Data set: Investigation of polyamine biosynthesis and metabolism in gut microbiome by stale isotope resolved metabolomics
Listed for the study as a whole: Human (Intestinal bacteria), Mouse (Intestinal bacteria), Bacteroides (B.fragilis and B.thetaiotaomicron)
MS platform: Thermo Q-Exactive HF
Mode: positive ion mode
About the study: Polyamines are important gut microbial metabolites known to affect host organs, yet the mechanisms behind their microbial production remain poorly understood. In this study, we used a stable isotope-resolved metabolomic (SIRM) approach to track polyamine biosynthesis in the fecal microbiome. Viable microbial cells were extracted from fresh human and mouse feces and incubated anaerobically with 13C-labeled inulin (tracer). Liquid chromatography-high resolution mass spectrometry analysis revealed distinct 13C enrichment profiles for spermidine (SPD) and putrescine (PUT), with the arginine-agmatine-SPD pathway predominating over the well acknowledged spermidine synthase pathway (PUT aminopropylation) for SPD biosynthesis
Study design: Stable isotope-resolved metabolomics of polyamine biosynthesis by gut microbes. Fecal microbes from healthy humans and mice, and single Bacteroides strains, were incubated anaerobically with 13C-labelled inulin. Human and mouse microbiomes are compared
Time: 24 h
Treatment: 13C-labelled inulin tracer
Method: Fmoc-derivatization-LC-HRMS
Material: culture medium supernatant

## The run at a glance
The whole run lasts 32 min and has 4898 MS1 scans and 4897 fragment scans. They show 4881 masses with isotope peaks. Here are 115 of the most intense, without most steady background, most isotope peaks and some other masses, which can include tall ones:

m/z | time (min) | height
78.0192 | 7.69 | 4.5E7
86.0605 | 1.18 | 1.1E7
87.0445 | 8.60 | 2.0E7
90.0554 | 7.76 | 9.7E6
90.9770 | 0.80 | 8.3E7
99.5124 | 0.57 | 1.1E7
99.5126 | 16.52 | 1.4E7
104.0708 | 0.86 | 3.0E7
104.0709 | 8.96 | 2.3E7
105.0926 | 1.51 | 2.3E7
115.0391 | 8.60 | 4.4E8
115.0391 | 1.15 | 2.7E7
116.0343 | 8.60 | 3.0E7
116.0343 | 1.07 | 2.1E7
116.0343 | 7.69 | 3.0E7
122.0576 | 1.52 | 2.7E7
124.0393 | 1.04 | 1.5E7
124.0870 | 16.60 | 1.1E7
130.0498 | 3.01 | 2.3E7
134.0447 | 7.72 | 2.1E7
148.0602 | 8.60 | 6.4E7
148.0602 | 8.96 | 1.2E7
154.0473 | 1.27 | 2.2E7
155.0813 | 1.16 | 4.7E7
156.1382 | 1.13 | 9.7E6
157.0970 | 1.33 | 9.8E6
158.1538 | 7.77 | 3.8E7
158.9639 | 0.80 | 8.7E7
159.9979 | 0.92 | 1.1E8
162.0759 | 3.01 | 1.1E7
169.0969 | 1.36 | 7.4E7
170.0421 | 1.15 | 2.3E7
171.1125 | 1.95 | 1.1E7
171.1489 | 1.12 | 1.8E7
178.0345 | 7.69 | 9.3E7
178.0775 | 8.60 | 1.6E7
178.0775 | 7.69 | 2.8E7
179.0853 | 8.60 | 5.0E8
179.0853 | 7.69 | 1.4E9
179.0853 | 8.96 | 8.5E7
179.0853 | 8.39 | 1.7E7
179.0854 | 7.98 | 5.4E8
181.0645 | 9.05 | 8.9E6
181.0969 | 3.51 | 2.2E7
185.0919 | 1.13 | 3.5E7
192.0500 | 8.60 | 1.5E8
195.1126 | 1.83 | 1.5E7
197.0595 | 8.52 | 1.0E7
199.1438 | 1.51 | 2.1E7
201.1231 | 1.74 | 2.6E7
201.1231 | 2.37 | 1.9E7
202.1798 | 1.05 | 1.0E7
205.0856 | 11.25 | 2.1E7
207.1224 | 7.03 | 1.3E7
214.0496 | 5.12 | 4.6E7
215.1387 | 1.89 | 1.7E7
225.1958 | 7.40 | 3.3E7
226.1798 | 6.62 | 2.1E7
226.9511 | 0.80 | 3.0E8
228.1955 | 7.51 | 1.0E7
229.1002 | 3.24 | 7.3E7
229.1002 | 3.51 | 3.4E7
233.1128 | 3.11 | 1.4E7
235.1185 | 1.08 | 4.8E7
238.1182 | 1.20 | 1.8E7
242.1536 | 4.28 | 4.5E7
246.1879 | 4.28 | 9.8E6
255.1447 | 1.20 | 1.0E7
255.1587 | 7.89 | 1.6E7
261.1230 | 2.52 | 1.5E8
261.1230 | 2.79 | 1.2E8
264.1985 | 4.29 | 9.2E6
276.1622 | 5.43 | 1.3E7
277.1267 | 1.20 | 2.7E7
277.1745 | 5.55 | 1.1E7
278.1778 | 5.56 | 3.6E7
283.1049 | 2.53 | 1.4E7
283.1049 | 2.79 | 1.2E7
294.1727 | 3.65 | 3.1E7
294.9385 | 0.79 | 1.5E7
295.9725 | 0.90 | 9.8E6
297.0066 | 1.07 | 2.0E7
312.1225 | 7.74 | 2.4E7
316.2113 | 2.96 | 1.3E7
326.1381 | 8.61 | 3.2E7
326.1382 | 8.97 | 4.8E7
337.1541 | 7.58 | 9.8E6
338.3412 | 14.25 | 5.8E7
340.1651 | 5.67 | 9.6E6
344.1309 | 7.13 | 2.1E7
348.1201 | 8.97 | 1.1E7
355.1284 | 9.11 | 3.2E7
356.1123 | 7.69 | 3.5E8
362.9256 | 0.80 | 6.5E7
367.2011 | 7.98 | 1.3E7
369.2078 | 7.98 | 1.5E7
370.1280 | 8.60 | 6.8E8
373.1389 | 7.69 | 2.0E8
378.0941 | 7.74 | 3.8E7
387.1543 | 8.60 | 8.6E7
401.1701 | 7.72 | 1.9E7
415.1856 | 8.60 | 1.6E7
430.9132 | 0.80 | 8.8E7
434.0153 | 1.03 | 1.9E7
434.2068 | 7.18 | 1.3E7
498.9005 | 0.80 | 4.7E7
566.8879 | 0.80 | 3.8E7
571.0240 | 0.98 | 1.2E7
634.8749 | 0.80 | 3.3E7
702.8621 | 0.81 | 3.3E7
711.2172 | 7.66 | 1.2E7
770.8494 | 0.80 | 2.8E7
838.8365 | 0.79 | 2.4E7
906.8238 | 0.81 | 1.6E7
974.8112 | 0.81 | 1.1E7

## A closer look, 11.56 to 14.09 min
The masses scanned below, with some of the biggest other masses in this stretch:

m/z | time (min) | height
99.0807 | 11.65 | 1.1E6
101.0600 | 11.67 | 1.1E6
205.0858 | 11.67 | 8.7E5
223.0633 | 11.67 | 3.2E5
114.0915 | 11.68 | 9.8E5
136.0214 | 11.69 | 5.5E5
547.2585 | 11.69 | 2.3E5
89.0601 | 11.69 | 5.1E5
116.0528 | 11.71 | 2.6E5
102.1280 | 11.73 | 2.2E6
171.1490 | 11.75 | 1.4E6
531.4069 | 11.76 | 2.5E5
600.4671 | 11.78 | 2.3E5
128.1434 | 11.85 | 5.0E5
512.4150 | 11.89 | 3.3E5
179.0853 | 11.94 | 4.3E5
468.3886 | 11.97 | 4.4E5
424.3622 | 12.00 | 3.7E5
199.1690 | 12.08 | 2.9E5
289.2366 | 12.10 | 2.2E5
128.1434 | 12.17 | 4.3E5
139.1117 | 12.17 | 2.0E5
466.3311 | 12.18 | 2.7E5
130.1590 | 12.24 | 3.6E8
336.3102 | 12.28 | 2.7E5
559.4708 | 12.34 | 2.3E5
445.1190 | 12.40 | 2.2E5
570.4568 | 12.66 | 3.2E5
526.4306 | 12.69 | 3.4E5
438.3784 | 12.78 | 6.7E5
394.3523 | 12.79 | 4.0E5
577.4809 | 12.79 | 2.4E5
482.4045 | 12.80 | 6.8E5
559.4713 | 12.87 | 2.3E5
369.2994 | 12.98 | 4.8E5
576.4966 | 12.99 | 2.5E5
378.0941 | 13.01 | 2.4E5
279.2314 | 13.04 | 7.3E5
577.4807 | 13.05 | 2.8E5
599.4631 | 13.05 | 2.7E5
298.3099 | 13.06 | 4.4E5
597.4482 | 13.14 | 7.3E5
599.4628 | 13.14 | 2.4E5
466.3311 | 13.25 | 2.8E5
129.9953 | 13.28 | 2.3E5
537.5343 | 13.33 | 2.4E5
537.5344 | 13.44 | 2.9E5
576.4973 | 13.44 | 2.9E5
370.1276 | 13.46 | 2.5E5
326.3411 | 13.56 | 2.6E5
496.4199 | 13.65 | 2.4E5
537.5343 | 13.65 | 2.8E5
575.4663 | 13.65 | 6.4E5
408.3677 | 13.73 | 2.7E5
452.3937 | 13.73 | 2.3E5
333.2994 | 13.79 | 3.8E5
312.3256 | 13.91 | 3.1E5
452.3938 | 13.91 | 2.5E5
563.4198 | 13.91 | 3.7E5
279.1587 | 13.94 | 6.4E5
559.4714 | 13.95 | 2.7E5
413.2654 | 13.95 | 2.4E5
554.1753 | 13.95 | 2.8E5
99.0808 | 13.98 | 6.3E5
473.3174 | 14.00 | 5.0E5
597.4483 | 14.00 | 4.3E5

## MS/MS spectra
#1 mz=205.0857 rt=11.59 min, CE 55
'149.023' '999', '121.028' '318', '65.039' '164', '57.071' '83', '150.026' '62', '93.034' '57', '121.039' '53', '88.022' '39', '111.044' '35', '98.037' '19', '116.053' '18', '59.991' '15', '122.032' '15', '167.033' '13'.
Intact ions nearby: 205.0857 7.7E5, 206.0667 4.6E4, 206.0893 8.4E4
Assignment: Neutral losses: C4H8 to 149.023. Peaks explained: 149.023 C8H5O3+, 121.028 C7H5O2+, 93.034 C6H5O+, 65.039 C5H5+, 57.071 C4H9+. Likely Monobutyl phthalate, CCCCOC(=O)c1ccccc1C(=O)O or a close isomer (C12H14O4, [M+H-H2O]+). (p = 0.87). Class: Benzene and substituted derivatives.
Structure candidates for C12H14O4 [M+H-H2O]+, most likely first: Monobutyl phthalate, CCCCOC(=O)c1ccccc1C(=O)O, p=0.45; other, p=0.55

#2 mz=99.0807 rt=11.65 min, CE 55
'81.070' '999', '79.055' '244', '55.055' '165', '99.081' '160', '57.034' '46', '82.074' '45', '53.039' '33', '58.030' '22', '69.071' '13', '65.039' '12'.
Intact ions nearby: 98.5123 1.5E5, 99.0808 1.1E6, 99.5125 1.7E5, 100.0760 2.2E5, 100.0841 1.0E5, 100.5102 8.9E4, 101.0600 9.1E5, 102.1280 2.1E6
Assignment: Neutral losses: H2O to 81.070. Assigned product ions: 81.070 C6H9+, 55.055 C4H7+. Ion C6H11O+, likely [M+H]+ of C6H10O; structure open. (p = 0.79).
Structure candidates for C6H10O [M+H]+, most likely first: Cyclohexanone, O=C1CCCCC1, p=0.25; 3-methylcyclopentanone, CC1CCC(=O)C1, p=0.08; 4-hexen-3-one, CC=CC(=O)CC, p=0.07; other, p=0.60

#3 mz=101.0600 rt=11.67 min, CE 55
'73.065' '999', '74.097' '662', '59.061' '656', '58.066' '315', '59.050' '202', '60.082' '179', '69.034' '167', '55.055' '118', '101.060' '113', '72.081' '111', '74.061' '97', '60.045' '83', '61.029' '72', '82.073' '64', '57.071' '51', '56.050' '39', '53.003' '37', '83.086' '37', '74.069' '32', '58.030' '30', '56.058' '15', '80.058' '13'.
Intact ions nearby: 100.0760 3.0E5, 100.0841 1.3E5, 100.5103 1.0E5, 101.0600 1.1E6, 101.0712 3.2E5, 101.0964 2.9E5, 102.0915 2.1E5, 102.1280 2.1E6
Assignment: Neutral losses: CO to 73.065, CH4O to 69.034, C2H2O to 59.050, CH2O2 to 55.055. Peaks explained: 73.065 C4H9O+, 69.034 C4H5O+, 59.050 C3H7O+. Tentative composition C5H9O2+.

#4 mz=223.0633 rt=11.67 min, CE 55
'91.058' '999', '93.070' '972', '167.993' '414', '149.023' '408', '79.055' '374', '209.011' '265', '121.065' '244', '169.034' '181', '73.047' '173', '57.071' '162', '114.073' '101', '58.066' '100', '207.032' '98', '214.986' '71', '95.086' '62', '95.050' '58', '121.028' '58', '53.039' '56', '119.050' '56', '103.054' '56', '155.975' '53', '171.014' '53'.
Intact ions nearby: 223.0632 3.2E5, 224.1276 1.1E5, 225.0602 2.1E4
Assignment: By mass alone: 121.065 C8H9O+, 95.086 C7H11+, 95.050 C6H7O+, 93.070 C7H9+, 79.055 C6H7+. No formula scored well. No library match.

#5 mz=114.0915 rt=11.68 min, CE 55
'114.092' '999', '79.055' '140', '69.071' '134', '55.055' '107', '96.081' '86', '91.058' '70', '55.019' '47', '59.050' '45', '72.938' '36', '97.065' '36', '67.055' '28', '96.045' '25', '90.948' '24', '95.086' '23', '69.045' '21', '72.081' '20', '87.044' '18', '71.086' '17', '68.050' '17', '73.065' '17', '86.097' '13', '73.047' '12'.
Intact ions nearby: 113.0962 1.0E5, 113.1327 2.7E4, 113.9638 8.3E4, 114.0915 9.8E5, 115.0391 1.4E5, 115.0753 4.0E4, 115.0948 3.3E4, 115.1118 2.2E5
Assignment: Neutral losses: H2O to 96.081, H2O + NH3 to 79.055, CH3NO to 69.071, C3H9N to 55.019. Fragment formulas: 96.081 C6H10N+, 79.055 C6H7+, 69.071 C5H9+, 55.055 C4H7+. [M+H]+ of C6H11NO; best candidate, uncertain: Caprolactam, OC1=NCCCCC1. (p = 0.69).
Structure candidates for C6H11NO [M+H]+, most likely first: Caprolactam, OC1=NCCCCC1, p=0.69; Cyclohexanone oxime, ON=C1CCCCC1, p=0.07; other, p=0.24

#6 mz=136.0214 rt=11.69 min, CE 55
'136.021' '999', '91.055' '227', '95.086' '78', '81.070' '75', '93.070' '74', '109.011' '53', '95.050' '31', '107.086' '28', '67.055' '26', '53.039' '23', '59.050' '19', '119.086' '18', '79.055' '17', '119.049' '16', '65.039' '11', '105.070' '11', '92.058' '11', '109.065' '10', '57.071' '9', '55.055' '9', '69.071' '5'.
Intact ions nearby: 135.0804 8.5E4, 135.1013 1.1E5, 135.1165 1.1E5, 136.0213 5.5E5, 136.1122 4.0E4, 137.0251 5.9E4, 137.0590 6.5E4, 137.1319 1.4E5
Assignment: Neutral losses: HCN to 109.011. Assigned product ions: 109.011 C6H5S+, 65.039 C5H5+. Tentative composition C7H6NS+.

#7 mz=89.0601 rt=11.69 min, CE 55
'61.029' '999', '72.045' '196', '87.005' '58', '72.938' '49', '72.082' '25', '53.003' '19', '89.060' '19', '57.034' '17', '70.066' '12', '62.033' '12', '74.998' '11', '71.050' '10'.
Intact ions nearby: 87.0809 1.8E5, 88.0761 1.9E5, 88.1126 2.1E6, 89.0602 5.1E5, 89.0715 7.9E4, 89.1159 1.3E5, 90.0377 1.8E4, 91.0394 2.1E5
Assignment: Neutral losses: C2H4 to 61.029. Ion C4H9O2+, likely [M+H]+ of C4H8O2; structure open. (p = 0.73).
Structure candidates for C4H8O2 [M+H]+, most likely first: Ethyl acetate, CCOC(C)=O, p=0.24; 2-methyloxetan-2-ol, CC1(O)CCO1, p=0.05; 2-methoxy-3-methyloxirane, COC1OC1C, p=0.04; other, p=0.67

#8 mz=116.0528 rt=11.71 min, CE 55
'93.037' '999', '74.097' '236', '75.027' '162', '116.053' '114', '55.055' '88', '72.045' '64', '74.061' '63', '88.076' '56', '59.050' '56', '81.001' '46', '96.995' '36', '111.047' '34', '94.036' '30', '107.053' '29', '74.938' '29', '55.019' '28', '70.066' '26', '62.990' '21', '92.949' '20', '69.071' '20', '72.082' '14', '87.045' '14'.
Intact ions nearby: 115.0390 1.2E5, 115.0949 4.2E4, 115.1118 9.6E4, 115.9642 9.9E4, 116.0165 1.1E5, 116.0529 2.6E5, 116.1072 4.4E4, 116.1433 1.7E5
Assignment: Probably not a sample metabolite as such: aluminium adduct ion, AlC3H9N2O+. (p = 0.74) The spectrum may be mixed.

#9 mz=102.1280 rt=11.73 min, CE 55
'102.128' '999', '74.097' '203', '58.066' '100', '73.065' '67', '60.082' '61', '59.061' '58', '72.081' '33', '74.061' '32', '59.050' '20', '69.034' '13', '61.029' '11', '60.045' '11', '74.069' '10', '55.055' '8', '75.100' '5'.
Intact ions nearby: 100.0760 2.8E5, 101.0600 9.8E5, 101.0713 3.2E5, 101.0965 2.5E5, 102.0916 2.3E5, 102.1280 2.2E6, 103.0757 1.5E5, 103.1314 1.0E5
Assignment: Neutral losses: C2H4 to 74.097, C3H6 to 60.082. Fragments: 74.097 C4H12N+, 58.066 C3H8N+. Tentative composition C6H16N+. (p = 0.68).
Structure candidates for C6H15N [M+H]+, most likely first: Triethylamine, CCN(CC)CC, p=0.37; other, p=0.63

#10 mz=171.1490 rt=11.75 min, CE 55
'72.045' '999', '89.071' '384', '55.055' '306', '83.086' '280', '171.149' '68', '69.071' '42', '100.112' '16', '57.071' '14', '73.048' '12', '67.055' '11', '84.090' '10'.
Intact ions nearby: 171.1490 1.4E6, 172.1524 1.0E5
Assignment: Fragment formulas: 89.071 C3H9N2O+, 72.045 C3H6NO+. Ion C9H19N2O+, likely [M+H]+ of C9H18N2O; structure open. (p = 0.88).
Structure candidates for C9H18N2O [M+H]+, most likely first: 3-Cyclohexyl-1,1-dimethylurea, CN(C)C(=O)NC1CCCCC1, p=0.27; other, p=0.73

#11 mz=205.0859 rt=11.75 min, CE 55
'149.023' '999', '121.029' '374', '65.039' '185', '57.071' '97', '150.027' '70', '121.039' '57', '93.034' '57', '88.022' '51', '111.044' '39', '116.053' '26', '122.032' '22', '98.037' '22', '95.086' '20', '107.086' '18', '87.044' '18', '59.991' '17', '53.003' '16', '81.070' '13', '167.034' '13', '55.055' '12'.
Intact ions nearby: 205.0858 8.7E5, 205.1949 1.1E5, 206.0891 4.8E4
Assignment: Neutral losses: C4H8 to 149.023. Assigned product ions: 149.023 C8H5O3+, 121.029 C7H5O2+, 65.039 C5H5+. Likely Monobutyl phthalate, CCCCOC(=O)c1ccccc1C(=O)O or a close isomer (C12H14O4, [M+H-H2O]+). (p = 0.87). Class: Benzene and substituted derivatives.
Structure candidates for C12H14O4 [M+H-H2O]+, most likely first: Monobutyl phthalate, CCCCOC(=O)c1ccccc1C(=O)O, p=0.45; other, p=0.55

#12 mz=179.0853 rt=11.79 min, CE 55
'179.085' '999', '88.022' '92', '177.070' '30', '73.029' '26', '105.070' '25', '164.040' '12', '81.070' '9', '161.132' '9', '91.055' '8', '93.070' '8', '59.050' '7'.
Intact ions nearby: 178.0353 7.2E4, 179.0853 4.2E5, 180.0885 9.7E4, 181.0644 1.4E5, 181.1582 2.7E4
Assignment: Tentative composition C14H11+.

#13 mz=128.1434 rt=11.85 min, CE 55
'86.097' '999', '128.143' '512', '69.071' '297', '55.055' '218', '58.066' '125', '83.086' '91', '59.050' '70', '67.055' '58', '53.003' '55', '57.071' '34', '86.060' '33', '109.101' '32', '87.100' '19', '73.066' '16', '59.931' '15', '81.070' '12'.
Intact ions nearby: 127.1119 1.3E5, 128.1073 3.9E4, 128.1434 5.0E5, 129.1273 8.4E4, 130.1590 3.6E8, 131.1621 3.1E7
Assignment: Assigned product ions: 86.097 C5H12N+, 69.071 C5H9+, 55.055 C4H7+. Ion C8H18N+, likely [M+H]+ of C8H17N; structure open. (p = 0.92)

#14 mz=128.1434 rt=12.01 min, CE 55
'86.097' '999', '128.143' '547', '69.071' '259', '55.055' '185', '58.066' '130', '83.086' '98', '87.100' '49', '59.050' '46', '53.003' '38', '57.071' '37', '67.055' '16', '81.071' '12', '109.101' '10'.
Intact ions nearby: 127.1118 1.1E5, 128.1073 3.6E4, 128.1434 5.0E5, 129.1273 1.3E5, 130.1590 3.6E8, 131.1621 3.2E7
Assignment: Fragment formulas: 86.097 C5H12N+, 83.086 C6H11+, 69.071 C5H9+, 58.066 C3H8N+, 55.055 C4H7+. Ion C8H18N+, likely [M+H]+ of C8H17N; structure open. (p = 0.92)

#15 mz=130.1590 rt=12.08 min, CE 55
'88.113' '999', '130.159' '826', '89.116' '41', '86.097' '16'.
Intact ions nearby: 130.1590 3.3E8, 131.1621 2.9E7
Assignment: The ion is C8H20N+. (p = 1.00) Class: Organonitrogen compounds.

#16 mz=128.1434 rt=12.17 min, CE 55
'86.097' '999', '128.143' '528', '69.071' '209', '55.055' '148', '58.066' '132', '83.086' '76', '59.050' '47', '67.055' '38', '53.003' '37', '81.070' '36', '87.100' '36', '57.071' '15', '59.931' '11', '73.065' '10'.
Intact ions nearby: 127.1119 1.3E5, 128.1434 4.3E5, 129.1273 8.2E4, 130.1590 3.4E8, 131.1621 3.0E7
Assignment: Fragment formulas: 86.097 C5H12N+, 69.071 C5H9+. Ion C8H18N+, likely [M+H]+ of C8H17N; structure open. (p = 0.92)

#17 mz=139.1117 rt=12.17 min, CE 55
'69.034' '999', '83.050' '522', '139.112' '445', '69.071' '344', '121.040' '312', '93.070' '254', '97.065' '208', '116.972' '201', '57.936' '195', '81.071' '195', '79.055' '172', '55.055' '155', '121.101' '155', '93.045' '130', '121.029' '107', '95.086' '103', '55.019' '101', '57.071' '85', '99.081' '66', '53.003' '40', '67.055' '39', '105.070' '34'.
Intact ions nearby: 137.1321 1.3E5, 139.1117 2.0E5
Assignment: Fragments: 93.070 C7H9+, 83.050 C5H7O+, 69.071 C5H9+, 69.034 C4H5O+. Ion C9H15O+, likely [M+H]+ of C9H14O; structure open. (p = 0.94).
Structure candidates for C9H14O [M+H]+, most likely first: CC#CC(=O)CC(C)CC (in silico), p=0.07; 7-methyloct-2-yn-4-one, CC#CC(=O)CCC(C)C, p=0.06; 3,6-dimethylhept-5-en-1-yn-3-ol, C#CC(C)(O)CC=C(C)C, p=0.04; other, p=0.83

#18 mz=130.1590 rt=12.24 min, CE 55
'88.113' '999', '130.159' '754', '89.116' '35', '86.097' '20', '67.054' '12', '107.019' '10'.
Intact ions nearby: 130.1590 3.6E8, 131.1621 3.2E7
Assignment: The ion is C8H20N+. (p = 0.98) Class: Organonitrogen compounds.

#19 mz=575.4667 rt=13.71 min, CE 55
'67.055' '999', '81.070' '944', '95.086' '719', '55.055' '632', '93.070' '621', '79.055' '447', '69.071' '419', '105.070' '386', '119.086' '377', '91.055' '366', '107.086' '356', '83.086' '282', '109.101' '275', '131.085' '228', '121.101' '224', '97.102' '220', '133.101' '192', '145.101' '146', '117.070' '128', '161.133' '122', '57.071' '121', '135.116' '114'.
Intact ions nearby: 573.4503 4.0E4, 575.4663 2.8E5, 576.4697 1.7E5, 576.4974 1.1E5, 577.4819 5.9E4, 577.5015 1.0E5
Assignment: Peaks explained: 95.086 C7H11+, 81.070 C6H9+, 67.055 C5H7+, 55.055 C4H7+. Tentative composition C36H63O5+. (p = 0.88)

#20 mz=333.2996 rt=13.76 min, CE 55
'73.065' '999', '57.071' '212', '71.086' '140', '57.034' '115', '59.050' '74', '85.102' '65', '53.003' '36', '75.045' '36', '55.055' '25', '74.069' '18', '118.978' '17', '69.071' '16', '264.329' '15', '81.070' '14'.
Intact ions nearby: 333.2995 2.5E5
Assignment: Assigned product ions: 73.065 C4H9O+, 71.086 C5H11+, 57.071 C4H9+, 57.034 C3H5O+. [M+H]+ of C19H40O4; a weak lead is 1-(2-hydroxyethoxy)-3-tetradecoxypropan-2-ol, CCCCCCCCCCCCCCOCC(O)COCCO or something close to it. (p = 0.51)

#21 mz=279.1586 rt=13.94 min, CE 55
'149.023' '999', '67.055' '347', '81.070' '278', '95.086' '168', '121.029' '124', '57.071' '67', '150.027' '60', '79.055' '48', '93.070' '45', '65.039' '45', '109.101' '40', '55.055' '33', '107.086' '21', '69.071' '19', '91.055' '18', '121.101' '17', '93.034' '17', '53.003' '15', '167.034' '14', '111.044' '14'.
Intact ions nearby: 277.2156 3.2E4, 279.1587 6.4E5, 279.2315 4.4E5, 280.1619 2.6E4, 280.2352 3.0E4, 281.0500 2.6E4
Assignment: Peaks explained: 149.023 C8H5O3+, 121.029 C7H5O2+, 95.086 C7H11+, 81.070 C6H9+, 67.055 C5H7+, 57.071 C4H9+. [M+H]+ of C16H22O4; a weak lead is Dibutyl phthalate, CCCCOC(=O)c1ccccc1C(=O)OCCCC or something close to it. (p = 0.65) Class: Benzene and substituted derivatives.

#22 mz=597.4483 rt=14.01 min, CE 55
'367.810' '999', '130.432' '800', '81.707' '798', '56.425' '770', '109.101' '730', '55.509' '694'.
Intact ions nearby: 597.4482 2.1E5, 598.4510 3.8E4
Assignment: Tentative composition C36H62NaO5+. Another ion of the same compound would help confirm this. Some main peaks are unassigned, so the spectrum may be mixed.

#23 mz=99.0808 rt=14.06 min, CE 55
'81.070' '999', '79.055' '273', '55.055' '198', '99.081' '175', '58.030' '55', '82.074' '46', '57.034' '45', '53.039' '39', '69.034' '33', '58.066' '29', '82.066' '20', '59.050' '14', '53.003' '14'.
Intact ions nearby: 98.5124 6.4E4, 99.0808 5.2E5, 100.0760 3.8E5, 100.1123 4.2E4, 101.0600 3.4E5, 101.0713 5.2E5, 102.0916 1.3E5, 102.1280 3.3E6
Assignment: Neutral losses: H2O to 81.070. Assigned product ions: 81.070 C6H9+, 57.034 C3H5O+, 55.055 C4H7+. Ion C6H11O+, likely [M+H]+ of C6H10O; structure open. (p = 0.78).
Structure candidates for C6H10O [M+H]+, most likely first: Cyclohexanone, O=C1CCCCC1, p=0.25; 3-methylcyclopentanone, CC1CCC(=O)C1, p=0.08; 4-hexen-3-one, CC=CC(=O)CC, p=0.07; other, p=0.60

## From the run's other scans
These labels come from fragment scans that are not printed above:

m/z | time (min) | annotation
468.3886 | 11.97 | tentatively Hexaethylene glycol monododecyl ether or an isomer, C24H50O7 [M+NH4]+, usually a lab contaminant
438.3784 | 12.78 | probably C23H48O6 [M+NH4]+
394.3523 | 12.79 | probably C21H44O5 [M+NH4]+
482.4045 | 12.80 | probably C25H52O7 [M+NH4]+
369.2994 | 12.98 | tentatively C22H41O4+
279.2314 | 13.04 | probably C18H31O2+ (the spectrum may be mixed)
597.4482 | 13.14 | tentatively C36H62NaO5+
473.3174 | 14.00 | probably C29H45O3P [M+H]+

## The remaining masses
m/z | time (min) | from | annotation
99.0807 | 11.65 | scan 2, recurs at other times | probably C6H10O [M+H]+ (perhaps background, or a peak's tail)
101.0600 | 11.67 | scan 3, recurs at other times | tentatively C5H9O2+ (perhaps background, or a peak's tail)
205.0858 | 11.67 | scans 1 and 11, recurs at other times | likely Monobutyl phthalate or an isomer, C12H14O4 [M+H-H2O]+, usually a lab contaminant (perhaps background, or a peak's tail)
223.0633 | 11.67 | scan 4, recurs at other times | no label (perhaps background, or a peak's tail)
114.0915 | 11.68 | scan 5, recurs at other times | tentatively Caprolactam, C6H11NO [M+H]+, usually a lab contaminant (perhaps background, or a peak's tail)
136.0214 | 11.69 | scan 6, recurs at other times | tentatively C7H6NS+ (perhaps background, or a peak's tail)
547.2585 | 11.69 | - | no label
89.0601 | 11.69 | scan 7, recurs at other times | probably C4H8O2 [M+H]+ (perhaps background, or a peak's tail)
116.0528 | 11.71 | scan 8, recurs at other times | probably an aluminium adduct ion (perhaps background, or a peak's tail)
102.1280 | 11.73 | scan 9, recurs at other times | tentatively C6H16N+ (perhaps background, or a peak's tail)
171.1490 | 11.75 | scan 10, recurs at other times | probably C9H18N2O [M+H]+ (perhaps background, or a peak's tail)
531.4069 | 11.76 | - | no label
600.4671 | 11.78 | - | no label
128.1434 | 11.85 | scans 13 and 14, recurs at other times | probably C8H17N [M+H]+ (perhaps background, or a peak's tail)
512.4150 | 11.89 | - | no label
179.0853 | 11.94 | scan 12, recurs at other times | tentatively C14H11+ (perhaps background, or a peak's tail)
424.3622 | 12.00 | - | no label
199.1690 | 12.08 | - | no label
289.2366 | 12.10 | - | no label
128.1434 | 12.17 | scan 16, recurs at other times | probably C8H17N [M+H]+ (perhaps background, or a peak's tail)
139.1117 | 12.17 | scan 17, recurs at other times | probably C9H14O [M+H]+ (perhaps background, or a peak's tail)
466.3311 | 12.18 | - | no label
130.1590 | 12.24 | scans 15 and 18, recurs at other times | C8H20N+ (perhaps background, or a peak's tail)
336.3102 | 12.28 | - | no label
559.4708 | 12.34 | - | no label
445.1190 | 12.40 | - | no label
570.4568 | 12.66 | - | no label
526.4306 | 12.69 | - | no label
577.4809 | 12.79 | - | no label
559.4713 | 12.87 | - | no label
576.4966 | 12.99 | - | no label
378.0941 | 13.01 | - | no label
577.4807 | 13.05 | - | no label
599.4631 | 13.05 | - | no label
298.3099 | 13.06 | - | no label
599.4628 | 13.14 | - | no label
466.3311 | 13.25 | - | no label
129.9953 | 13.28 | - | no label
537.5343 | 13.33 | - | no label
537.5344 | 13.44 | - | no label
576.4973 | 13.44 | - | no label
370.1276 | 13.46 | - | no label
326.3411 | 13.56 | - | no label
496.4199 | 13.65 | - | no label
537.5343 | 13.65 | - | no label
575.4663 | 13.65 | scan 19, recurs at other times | tentatively C36H63O5+ (perhaps background, or a peak's tail)
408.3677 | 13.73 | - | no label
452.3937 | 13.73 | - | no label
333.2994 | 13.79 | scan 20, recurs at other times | tentatively 1-(2-hydroxyethoxy)-3-tetradecoxypropan-2-ol or an isomer, C19H40O4 [M+H]+ (perhaps background, or a peak's tail)
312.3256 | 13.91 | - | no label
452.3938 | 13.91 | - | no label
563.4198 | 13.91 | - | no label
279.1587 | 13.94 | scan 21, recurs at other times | tentatively Dibutyl phthalate or an isomer, C16H22O4 [M+H]+, usually a lab contaminant (perhaps background, or a peak's tail)
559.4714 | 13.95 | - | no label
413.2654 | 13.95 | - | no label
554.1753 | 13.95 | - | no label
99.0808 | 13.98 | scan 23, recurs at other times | probably C6H10O [M+H]+ (perhaps background, or a peak's tail)
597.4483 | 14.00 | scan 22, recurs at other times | tentatively C36H62NaO5+ (the spectrum may be mixed) (perhaps background, or a peak's tail)